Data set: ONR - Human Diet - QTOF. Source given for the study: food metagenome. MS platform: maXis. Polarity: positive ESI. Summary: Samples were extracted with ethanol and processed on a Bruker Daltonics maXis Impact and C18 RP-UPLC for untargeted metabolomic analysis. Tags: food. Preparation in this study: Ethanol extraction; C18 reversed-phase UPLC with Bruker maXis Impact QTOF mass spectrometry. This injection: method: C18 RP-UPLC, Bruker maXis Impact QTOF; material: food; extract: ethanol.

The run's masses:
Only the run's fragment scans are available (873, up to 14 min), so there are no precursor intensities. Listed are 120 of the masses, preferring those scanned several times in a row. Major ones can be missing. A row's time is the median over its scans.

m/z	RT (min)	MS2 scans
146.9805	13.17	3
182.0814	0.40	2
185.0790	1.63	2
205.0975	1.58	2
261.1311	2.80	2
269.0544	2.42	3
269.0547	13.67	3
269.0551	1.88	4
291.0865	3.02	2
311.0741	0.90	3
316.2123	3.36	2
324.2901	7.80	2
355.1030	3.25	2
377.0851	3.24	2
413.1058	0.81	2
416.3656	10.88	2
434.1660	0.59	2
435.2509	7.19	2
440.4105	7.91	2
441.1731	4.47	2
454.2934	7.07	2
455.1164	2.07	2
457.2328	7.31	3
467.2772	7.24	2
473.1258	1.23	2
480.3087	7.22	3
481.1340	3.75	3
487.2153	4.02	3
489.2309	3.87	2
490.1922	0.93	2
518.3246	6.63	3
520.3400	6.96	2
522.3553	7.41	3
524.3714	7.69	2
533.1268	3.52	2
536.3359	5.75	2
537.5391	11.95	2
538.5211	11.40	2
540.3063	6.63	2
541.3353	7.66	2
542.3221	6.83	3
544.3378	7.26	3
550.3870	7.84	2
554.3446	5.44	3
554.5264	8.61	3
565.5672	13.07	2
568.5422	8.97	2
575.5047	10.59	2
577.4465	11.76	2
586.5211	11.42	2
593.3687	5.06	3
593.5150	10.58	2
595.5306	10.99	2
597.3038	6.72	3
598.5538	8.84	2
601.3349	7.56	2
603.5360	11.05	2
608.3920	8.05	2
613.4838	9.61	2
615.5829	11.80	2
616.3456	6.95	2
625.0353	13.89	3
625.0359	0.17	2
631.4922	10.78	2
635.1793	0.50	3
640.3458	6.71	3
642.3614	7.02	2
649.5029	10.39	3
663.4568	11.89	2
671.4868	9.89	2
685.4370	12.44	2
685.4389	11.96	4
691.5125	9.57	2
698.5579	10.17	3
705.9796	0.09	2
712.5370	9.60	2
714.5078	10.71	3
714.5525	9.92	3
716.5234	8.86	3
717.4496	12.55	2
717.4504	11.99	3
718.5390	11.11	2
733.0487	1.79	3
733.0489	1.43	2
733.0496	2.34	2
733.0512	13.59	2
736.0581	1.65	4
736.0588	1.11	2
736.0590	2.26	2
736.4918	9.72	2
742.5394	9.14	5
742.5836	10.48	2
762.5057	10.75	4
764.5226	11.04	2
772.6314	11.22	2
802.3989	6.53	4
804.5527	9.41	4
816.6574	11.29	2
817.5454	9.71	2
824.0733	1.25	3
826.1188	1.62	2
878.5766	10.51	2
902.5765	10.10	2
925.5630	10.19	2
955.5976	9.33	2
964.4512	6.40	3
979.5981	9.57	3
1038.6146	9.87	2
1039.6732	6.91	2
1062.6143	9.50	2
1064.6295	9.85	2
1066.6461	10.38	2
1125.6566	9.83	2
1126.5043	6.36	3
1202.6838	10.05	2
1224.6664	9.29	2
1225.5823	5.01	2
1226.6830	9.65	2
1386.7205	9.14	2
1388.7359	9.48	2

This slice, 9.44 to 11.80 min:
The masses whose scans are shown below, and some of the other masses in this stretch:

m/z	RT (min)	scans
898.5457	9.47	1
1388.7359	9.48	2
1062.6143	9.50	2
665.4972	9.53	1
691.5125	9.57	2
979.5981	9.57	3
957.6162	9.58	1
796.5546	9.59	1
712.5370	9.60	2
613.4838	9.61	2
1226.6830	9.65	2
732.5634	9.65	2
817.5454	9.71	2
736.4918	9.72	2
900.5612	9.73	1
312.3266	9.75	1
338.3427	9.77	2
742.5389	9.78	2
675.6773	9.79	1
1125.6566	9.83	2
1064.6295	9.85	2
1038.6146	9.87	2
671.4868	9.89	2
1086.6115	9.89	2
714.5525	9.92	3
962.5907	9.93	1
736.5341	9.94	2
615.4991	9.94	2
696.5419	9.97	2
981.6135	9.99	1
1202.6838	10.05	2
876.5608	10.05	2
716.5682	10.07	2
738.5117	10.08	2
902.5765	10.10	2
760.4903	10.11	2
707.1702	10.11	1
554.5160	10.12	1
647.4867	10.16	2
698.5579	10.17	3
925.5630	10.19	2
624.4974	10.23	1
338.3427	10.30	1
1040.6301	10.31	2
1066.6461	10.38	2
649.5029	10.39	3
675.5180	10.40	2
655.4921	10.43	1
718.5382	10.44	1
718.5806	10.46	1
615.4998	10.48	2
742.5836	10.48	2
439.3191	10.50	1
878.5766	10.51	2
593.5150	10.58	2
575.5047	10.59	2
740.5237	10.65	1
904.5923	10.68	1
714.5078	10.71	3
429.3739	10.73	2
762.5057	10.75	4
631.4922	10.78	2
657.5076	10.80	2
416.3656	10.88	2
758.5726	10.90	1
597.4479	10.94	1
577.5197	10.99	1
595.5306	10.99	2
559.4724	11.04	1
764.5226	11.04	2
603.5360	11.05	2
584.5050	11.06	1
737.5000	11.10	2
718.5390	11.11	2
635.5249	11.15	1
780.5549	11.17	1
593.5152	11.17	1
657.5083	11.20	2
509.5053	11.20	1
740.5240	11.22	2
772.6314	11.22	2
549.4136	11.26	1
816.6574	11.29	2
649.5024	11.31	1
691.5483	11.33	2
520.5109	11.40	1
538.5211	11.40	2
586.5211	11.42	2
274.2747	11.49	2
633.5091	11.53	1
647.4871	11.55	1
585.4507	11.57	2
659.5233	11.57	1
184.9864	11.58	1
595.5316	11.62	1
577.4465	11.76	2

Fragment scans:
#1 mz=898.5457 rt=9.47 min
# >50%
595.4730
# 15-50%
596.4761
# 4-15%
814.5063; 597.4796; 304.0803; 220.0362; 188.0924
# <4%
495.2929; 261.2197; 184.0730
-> Best ion formula, uncertain: C47H81NO13P+. (p = 0.81).
Peak formulas, by exact mass: 188.0924 C8H14NO4+ | 304.0803 C8H19NO9P+ | 814.5063 C46H73NO9P+

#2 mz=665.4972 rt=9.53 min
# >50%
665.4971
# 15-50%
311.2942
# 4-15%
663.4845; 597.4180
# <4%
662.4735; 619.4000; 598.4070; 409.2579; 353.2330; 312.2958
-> Best ion formula, uncertain: C37H70NaO8+. This scan alone may not settle the call.

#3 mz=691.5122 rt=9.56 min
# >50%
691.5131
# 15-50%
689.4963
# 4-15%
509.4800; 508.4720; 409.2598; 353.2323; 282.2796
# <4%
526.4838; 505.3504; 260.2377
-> Best ion formula, uncertain: C39H72NaO8+. This scan alone may not settle the call.

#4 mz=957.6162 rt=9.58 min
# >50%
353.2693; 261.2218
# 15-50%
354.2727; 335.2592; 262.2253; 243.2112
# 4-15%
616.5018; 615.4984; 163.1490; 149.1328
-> By mass alone: 163.1490 C12H19+, 149.1328 C11H17+.

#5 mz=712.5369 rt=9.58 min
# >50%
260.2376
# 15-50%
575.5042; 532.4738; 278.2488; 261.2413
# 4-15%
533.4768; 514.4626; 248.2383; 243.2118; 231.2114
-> Tentatively the lipid HexCer 34:3;O3 (C40H73NO9, [M+H]+). (p = 0.67).
Peak formulas, by exact mass: 231.2114 C17H27+ | 243.2118 C18H27+ | 248.2383 C17H30N+ | 260.2376 C18H30N+ | 278.2488 C18H32NO+ | 514.4626 C34H60NO2+ (C6H14O7 lost) | 532.4738 C34H62NO3+ (C6H12O6 lost) | 575.5042 C37H67O4+ (C3H7NO5 lost)

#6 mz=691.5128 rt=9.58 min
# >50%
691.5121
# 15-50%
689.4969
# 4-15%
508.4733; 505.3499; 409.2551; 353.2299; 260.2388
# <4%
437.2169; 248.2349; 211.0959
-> Best ion formula, uncertain: C39H72NaO8+. This scan alone may not settle the call.

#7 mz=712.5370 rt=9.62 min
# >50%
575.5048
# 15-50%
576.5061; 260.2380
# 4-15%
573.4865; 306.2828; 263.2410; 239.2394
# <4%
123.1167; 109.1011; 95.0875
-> Tentatively the lipid HexCer 34:3;O3 (C40H73NO9, [M+H]+). (p = 0.68).
Peak formulas, by exact mass: 260.2380 C18H30N+ | 575.5048 C37H67O4+ (C3H7NO5 lost)

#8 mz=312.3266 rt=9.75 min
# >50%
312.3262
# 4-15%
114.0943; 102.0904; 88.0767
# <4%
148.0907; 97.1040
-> Ion C20H42NO+, likely [M+H]+ of C20H41NO; structure open.

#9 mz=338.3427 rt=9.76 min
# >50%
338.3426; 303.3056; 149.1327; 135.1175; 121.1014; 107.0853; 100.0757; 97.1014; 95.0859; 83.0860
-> Ion C22H44NO+, likely [M+H]+ of C22H43NO; structure open. (p = 0.97).
Peak formulas, by exact mass: 83.0860 C6H11+ | 95.0859 C7H11+ | 97.1014 C7H13+ | 100.0757 C5H10NO+ | 107.0853 C8H11+ | 121.1014 C9H13+ | 135.1175 C10H15+ | 149.1327 C11H17+ | 303.3056 C22H39+ (H2O + NH3 lost) | 338.3426 precursor

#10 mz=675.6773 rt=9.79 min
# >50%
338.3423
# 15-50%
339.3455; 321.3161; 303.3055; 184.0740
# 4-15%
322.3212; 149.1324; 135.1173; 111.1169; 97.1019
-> Elutes with scan 9, and the two masses fit one molecule, C22H43NO, as [M+H]+ there and [2M+H]+ here. So this ion is probably C44H87N2O2+.
Peak formulas, by exact mass: 97.1019 C7H13+ | 111.1169 C8H15+ | 135.1173 C10H15+ | 149.1324 C11H17+ | 303.3055 C22H39+ | 321.3161 C22H41O+ | 338.3423 C22H44NO+

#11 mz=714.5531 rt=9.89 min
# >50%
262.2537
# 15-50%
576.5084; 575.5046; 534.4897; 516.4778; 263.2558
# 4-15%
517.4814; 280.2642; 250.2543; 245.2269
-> Tentatively the lipid HexCer 34:2;O3 (C40H75NO9, [M+H]+). (p = 0.54).
Peak formulas, by exact mass: 245.2269 C18H29+ | 250.2543 C17H32N+ | 262.2537 C18H32N+ | 280.2642 C18H34NO+ | 516.4778 C34H62NO2+ (C6H14O7 lost) | 534.4897 C34H64NO3+ (C6H12O6 lost) | 575.5046 C37H67O4+ (C3H9NO5 lost)

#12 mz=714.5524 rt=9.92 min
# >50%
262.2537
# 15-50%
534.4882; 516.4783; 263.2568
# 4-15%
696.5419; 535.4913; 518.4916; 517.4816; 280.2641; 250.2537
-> Tentatively the lipid HexCer 34:2;O3 (C40H75NO9, [M+H]+). (p = 0.53).
Peak formulas, by exact mass: 250.2537 C17H32N+ | 262.2537 C18H32N+ | 280.2641 C18H34NO+ | 516.4783 C34H62NO2+ (C6H14O7 lost) | 696.5419 C40H74NO8+ (H2O lost)

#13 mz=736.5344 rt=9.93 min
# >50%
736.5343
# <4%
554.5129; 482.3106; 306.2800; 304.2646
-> Elutes with scan 11, and together they fit one molecule, C40H75NO9, as [M+H]+ there and [M+Na]+ here. That would make the ion C40H75NNaO9+.
Peak formulas, by exact mass: 304.2646 C20H34NO+ | 306.2800 C20H36NO+ | 482.3106 C24H45NNaO7+ | 736.5343 precursor

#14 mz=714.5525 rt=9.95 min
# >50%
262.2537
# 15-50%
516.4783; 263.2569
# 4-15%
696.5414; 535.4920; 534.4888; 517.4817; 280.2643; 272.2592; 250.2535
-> Tentatively the lipid HexCer 34:2;O3 (C40H75NO9, [M+H]+). (p = 0.53).
Peak formulas, by exact mass: 250.2535 C17H32N+ | 262.2537 C18H32N+ | 272.2592 C16H34NO2+ | 280.2643 C18H34NO+ | 516.4783 C34H62NO2+ (C6H14O7 lost) | 534.4888 C34H64NO3+ (C6H12O6 lost) | 696.5414 C40H74NO8+ (H2O lost)

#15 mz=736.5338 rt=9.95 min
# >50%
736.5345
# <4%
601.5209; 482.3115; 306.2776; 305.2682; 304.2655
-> Appears at about the same time as scan 11, and together they fit one molecule, C40H75NO9, as [M+H]+ there and [M+Na]+ here. So this ion is probably C40H75NNaO9+.
Peak formulas, by exact mass: 304.2655 C20H34NO+ | 306.2776 C18H37NNaO+ | 601.5209 C39H69O4+ | 736.5345 precursor

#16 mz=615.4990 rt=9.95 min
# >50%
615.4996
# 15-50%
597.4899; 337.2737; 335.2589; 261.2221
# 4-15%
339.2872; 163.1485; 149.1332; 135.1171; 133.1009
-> Ion formula C39H67O5+; adduct and structure open. (p = 1.00). Class: Glycerolipids.
Peak formulas, by exact mass: 133.1009 C10H13+ | 135.1171 C10H15+ | 149.1332 C11H17+ | 163.1485 C12H19+ | 261.2221 C18H29O+ | 335.2589 C21H35O3+ | 597.4899 C39H65O4+ (H2O lost) | 615.4996 precursor

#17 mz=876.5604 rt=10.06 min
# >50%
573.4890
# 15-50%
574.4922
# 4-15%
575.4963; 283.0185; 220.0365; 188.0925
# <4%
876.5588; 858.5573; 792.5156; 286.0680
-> Best ion formula, uncertain: C43H84NNaO13P+. This ion alone may not settle the call. (p = 0.62).
Peak formulas, by exact mass: 188.0925 C8H14NO4+ | 876.5588 precursor

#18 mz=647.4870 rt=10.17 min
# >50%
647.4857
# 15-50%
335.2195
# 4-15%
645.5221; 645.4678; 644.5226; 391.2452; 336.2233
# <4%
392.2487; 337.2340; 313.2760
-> Best ion formula, uncertain: C37H68NaO7+. This scan alone may not settle the call.

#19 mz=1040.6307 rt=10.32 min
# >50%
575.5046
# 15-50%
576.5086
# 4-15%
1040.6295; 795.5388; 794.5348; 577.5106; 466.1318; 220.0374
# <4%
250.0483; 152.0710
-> Ion C51H95NO18P+, likely [M+H]+ of C51H94NO18P; structure open. (p = 0.82).
Peak formulas, by exact mass: 220.0374 C7H11NO5P+ | 575.5046 C37H67O4+ | 1040.6295 precursor

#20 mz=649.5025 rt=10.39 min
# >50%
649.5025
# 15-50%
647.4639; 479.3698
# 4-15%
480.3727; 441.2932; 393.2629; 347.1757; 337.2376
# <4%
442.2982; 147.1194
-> Best ion formula, uncertain: C37H70NaO7+. This scan alone may not settle the call.

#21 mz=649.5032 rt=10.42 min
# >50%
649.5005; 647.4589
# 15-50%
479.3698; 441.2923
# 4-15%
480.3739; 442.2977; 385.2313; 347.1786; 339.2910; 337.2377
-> Best ion formula, uncertain: C37H70NaO7+. This scan alone may not settle the call.

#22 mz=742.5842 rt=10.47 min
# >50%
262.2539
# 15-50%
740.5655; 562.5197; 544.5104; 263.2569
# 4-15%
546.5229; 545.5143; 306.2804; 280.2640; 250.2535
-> Tentatively the lipid HexCer 36:2;O3 (C42H79NO9, [M+H]+). (p = 0.56).
Peak formulas, by exact mass: 250.2535 C17H32N+ | 262.2539 C18H32N+ | 280.2640 C18H34NO+ | 306.2804 C20H36NO+ | 544.5104 C36H66NO2+ (C6H14O7 lost) | 562.5197 C36H68NO3+ (C6H12O6 lost)

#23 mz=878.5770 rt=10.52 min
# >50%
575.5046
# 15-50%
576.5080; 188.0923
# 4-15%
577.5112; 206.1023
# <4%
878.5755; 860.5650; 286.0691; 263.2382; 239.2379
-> [M+H]+ of C45H84NO13P; a weak lead is CCCCCC=CCC=CCCCCCCCC(=O)OC(COC(=O)CCCCCCCCCCCCCCC)COP(=O)(O)OCCNCC1(O)OCC(O)C(O)C1O or something close to it. (p = 0.60). Class: Glycerophospholipids.
Peak formulas, by exact mass: 188.0923 C8H14NO4+ | 206.1023 C8H16NO5+ | 575.5046 C37H67O4+ | 878.5755 precursor

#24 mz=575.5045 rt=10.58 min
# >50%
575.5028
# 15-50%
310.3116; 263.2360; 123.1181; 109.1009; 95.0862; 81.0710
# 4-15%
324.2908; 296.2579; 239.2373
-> Best ion formula, uncertain: C37H67O4+. This scan alone may not settle the call.

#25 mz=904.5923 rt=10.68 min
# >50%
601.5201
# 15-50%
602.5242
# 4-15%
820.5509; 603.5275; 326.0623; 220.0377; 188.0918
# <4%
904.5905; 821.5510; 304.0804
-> Ion formula C47H87NO13P+; adduct and structure open. (p = 0.95). Class: Glycerophospholipids.
Peak formulas, by exact mass: 188.0918 C8H14NO4+ | 220.0377 C7H11NO5P+ | 601.5201 C39H69O4+ | 820.5509 C46H79NO9P+ | 904.5905 precursor

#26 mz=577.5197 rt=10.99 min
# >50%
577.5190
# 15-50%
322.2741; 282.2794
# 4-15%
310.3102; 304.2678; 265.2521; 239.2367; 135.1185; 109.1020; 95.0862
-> Best ion formula, uncertain: C37H69O4+.

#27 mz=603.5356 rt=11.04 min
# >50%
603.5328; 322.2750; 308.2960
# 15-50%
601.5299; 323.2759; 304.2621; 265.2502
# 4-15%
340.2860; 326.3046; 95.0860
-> By mass alone: 95.0860 C7H11+.

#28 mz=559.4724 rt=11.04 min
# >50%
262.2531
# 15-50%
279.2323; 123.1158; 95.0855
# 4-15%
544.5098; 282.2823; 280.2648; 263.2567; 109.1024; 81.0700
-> Best ion formula, uncertain: C36H63O4+. Some main peaks are unassigned, so the spectrum may be mixed.

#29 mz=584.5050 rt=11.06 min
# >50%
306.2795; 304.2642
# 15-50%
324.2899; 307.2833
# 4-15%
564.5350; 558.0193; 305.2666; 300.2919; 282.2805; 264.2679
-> Ion C38H66NO3+, likely [M+H]+ of C38H65NO3; structure open. (p = 0.82). Class: Fatty Acyls.
Structure candidates for C38H65NO3 [M+H]+, most likely first: CCC=CCC=CCC=CCCCCCCCC(=O)NCCOC(=O)CCCCCCCC=CCC=CCCCCC (in silico) 0.11 | not listed 0.89
Peak formulas, by exact mass: 282.2805 C18H36NO+ | 304.2642 C20H34NO+ | 306.2795 C20H36NO+ | 324.2899 C20H38NO2+

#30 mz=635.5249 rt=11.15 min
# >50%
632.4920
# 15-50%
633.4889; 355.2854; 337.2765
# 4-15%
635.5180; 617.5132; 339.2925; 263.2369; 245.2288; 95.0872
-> Best ion formula, uncertain: C39H71O6+. This ion alone may not settle the call. Some main peaks are unassigned, so the spectrum may be mixed.

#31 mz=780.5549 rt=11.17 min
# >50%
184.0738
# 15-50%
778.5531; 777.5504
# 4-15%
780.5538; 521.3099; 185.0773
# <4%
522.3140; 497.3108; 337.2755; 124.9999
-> PC 36:5, C44H78NO8P, [M+H]+; phosphatidylcholine by its class-specific fragments.
Peak formulas, by exact mass: 184.0738 C5H15NO4P+ | 780.5538 precursor

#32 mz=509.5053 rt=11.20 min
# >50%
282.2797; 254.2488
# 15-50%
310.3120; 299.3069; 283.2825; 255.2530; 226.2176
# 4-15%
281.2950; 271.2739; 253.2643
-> [M+H]+ of C32H64N2O2; a weak lead is N-[2-(tetradecanoylamino)ethyl]hexadecanamide, CCCCCCCCCCCCCCCC(=O)NCCNC(=O)CCCCCCCCCCCCC or something close to it. (p = 0.50). Class: Fatty Acyls.
Peak formulas, by exact mass: 226.2176 C14H28NO+ | 253.2643 C16H33N2+ | 254.2488 C16H32NO+ | 282.2797 C18H36NO+ | 299.3069 C18H39N2O+ | 310.3120 C20H40NO+ (C12H25NO lost)

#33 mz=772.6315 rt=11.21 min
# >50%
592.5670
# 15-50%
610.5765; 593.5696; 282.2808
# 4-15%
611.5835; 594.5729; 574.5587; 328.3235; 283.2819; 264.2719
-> Ion C44H86NO9+, likely [M+H]+ of C44H85NO9; structure open. (p = 0.99). Class: Sphingolipids.
Peak formulas, by exact mass: 282.2808 C18H36NO+ | 574.5587 C38H72NO2+ (C6H14O7 lost) | 592.5670 C38H74NO3+ (C6H12O6 lost)

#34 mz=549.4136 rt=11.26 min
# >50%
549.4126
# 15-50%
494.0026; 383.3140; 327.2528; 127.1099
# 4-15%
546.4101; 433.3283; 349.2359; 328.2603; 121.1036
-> Best ion formula, uncertain: C31H58NaO6+.

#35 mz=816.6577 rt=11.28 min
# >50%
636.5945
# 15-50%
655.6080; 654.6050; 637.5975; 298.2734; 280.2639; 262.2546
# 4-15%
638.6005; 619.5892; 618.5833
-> Tentatively the lipid HexCer 40:1;O4 (C46H89NO10, [M+H]+). (p = 0.67).
Peak formulas, by exact mass: 262.2546 C18H32N+ | 280.2639 C18H34NO+ | 618.5833 C40H76NO3+ (C6H14O7 lost) | 636.5945 C40H78NO4+ (C6H12O6 lost) | 654.6050 C40H80NO5+ (C6H10O5 lost)

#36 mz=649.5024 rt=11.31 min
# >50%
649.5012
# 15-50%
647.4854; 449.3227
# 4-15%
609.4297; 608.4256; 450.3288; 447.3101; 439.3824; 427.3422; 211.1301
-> Best ion formula, uncertain: C37H70NaO7+. This ion alone may not settle the call.

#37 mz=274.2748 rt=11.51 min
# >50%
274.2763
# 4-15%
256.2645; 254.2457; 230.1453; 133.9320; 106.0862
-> Ion formula C16H36NO2+; adduct and structure open. (p = 0.92).
Peak formulas, by exact mass: 106.0862 C4H12NO2+ (C12H24 lost) | 256.2645 C16H34NO+ (H2O lost) | 274.2763 precursor

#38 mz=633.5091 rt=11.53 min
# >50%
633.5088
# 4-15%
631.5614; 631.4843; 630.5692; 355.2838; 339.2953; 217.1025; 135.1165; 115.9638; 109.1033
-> Best ion formula, uncertain: C37H70NaO6+. This scan alone may not settle the call.

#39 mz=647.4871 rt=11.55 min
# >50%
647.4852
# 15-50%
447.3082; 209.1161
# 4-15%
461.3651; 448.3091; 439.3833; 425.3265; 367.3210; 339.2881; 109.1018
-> Best ion formula, uncertain: C37H68NaO7+.
Peak formulas, by exact mass: 109.1018 C8H13+ | 209.1161 C10H18NaO3+ | 339.2881 C19H40NaO3+ | 367.3210 C23H43O3+ | 461.3651 C29H49O4+ | 647.4852 precursor

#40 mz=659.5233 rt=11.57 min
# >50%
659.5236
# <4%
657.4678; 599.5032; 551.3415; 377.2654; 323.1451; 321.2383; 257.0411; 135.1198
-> Best ion formula, uncertain: C39H72NaO6+.

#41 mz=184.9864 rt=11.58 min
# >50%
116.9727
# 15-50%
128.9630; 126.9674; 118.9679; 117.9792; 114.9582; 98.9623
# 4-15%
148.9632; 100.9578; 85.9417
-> Likely inorganic or metal-containing ion. (p = 0.80)

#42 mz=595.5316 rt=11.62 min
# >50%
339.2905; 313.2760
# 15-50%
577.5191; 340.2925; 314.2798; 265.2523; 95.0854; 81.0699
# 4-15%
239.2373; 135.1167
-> Ion formula C37H71O5+; adduct and structure open.

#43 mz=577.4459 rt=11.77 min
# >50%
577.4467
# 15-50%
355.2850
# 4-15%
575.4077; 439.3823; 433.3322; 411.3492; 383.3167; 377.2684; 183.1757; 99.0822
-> Ion C33H62NaO6+, likely [M+Na]+ of C33H62O6; structure open. (p = 0.97).
Peak formulas, by exact mass: 183.1757 C12H23O+ | 355.2850 C21H39O4+ | 377.2684 C21H38NaO4+ | 383.3167 C23H43O4+ (C10H19NaO2 lost) | 411.3492 C25H47O4+ (C8H15NaO2 lost) | 577.4467 precursor

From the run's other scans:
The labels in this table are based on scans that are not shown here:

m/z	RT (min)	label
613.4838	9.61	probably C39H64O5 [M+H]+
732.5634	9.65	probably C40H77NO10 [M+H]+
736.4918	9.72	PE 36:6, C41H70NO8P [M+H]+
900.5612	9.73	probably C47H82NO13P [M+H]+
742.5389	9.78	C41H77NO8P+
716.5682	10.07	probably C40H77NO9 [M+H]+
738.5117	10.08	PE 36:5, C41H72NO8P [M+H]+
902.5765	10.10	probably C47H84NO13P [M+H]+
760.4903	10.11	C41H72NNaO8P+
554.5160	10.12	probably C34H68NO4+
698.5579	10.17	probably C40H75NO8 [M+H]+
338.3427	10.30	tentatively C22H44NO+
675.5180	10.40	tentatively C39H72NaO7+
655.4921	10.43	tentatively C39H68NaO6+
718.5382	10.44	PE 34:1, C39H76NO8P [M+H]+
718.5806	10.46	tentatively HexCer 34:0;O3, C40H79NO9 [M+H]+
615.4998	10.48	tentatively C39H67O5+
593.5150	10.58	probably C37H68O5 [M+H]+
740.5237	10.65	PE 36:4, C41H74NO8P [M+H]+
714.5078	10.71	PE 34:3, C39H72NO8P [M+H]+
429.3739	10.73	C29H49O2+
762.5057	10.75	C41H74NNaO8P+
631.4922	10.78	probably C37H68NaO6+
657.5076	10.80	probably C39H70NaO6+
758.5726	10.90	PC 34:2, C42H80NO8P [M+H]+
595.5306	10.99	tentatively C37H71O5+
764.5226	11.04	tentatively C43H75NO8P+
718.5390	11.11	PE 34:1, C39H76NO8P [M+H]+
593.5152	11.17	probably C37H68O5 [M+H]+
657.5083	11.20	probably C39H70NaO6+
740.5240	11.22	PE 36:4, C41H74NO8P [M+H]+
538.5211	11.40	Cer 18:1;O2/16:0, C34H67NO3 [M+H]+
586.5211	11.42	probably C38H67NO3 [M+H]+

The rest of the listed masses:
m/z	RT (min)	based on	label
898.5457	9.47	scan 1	tentatively C47H81NO13P+
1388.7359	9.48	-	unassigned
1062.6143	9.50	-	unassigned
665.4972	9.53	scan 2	tentatively C37H70NaO8+
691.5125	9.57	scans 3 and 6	tentatively C39H72NaO8+
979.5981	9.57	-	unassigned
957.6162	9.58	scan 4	unassigned
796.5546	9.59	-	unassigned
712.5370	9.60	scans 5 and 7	tentatively HexCer 34:3;O3, C40H73NO9 [M+H]+
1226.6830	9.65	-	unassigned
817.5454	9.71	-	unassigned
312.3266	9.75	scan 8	probably C20H41NO [M+H]+
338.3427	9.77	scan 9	probably C22H43NO [M+H]+
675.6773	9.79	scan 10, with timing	probably [2M+H]+ of the molecule that gives 338.3427 (C22H43NO)
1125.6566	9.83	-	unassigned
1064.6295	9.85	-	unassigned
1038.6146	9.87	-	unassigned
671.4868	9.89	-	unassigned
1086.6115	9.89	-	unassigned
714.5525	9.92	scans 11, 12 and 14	tentatively HexCer 34:2;O3, C40H75NO9 [M+H]+
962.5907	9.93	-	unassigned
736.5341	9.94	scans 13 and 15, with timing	probably [M+Na]+ of the molecule that gives 714.5525 (tentatively HexCer 34:2;O3)
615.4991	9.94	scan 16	C39H67O5+
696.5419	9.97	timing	probably [M+H-H2O]+ of the molecule that gives 714.5525 (tentatively HexCer 34:2;O3)
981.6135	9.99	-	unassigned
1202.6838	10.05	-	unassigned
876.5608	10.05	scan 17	tentatively C43H84NNaO13P+
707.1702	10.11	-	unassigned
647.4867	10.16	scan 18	tentatively C37H68NaO7+
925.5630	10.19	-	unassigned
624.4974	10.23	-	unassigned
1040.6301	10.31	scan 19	probably C51H94NO18P [M+H]+
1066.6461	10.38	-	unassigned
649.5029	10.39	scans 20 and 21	tentatively C37H70NaO7+
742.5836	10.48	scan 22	tentatively HexCer 36:2;O3, C42H79NO9 [M+H]+
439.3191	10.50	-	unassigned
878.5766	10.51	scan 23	tentatively CCCCCC=CCC=CCCCCCCCC(=O)OC(COC(=O)CCCCCCCCCCCCCCC)COP(=O)(O)OCCNCC1(O)OCC(O)C(O)C1O or an isomer, C45H84NO13P [M+H]+
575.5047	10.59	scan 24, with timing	probably [M+H-H2O]+ of the molecule that gives 593.5150 (C37H68O5)
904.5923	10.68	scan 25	C47H87NO13P+
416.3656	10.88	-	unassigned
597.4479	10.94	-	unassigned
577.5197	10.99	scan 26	tentatively C37H69O4+
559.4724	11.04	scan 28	tentatively C36H63O4+ (the spectrum may be mixed)
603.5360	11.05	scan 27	unassigned
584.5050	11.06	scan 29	probably C38H65NO3 [M+H]+
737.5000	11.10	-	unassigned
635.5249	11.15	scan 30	tentatively C39H71O6+ (the spectrum may be mixed)
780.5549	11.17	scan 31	PC 36:5, C44H78NO8P [M+H]+
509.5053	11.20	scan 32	tentatively N-[2-(tetradecanoylamino)ethyl]hexadecanamide or an isomer, C32H64N2O2 [M+H]+, usually a lab contaminant
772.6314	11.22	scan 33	probably C44H85NO9 [M+H]+
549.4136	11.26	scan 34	tentatively C31H58NaO6+
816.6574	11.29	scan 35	tentatively HexCer 40:1;O4, C46H89NO10 [M+H]+
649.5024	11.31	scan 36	tentatively C37H70NaO7+
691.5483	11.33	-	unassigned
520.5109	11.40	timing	probably [M+H-H2O]+ of the molecule that gives 538.5211 (Cer 18:1;O2/16:0)
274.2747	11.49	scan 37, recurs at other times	C16H36NO2+ (perhaps background, or a peak's tail)
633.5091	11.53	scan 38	tentatively C37H70NaO6+
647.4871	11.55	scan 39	tentatively C37H68NaO7+
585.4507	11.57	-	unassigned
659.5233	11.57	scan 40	tentatively C39H72NaO6+
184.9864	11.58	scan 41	probably an inorganic or metal-containing ion
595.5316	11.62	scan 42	probably C37H71O5+
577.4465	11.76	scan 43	probably C33H62O6 [M+Na]+

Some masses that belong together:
- At 9.77 min, 2 masses probably come from one molecule, C22H43NO: 338.3427 [M+H]+ and 675.6773 [2M+H]+.
- At 9.92 min, 3 masses probably come from one molecule, tentatively HexCer 34:2;O3 (C40H75NO9): 714.5525 [M+H]+, 736.5341 [M+Na]+ and 696.5419 [M+H-H2O]+.
- At 10.58 min, 2 masses probably come from one molecule, C37H68O5: 593.5150 [M+H]+ and 575.5047 [M+H-H2O]+.
- At 11.40 min, 2 masses probably come from one molecule, Cer 18:1;O2/16:0 (C34H67NO3): 538.5211 [M+H]+ and 520.5109 [M+H-H2O]+.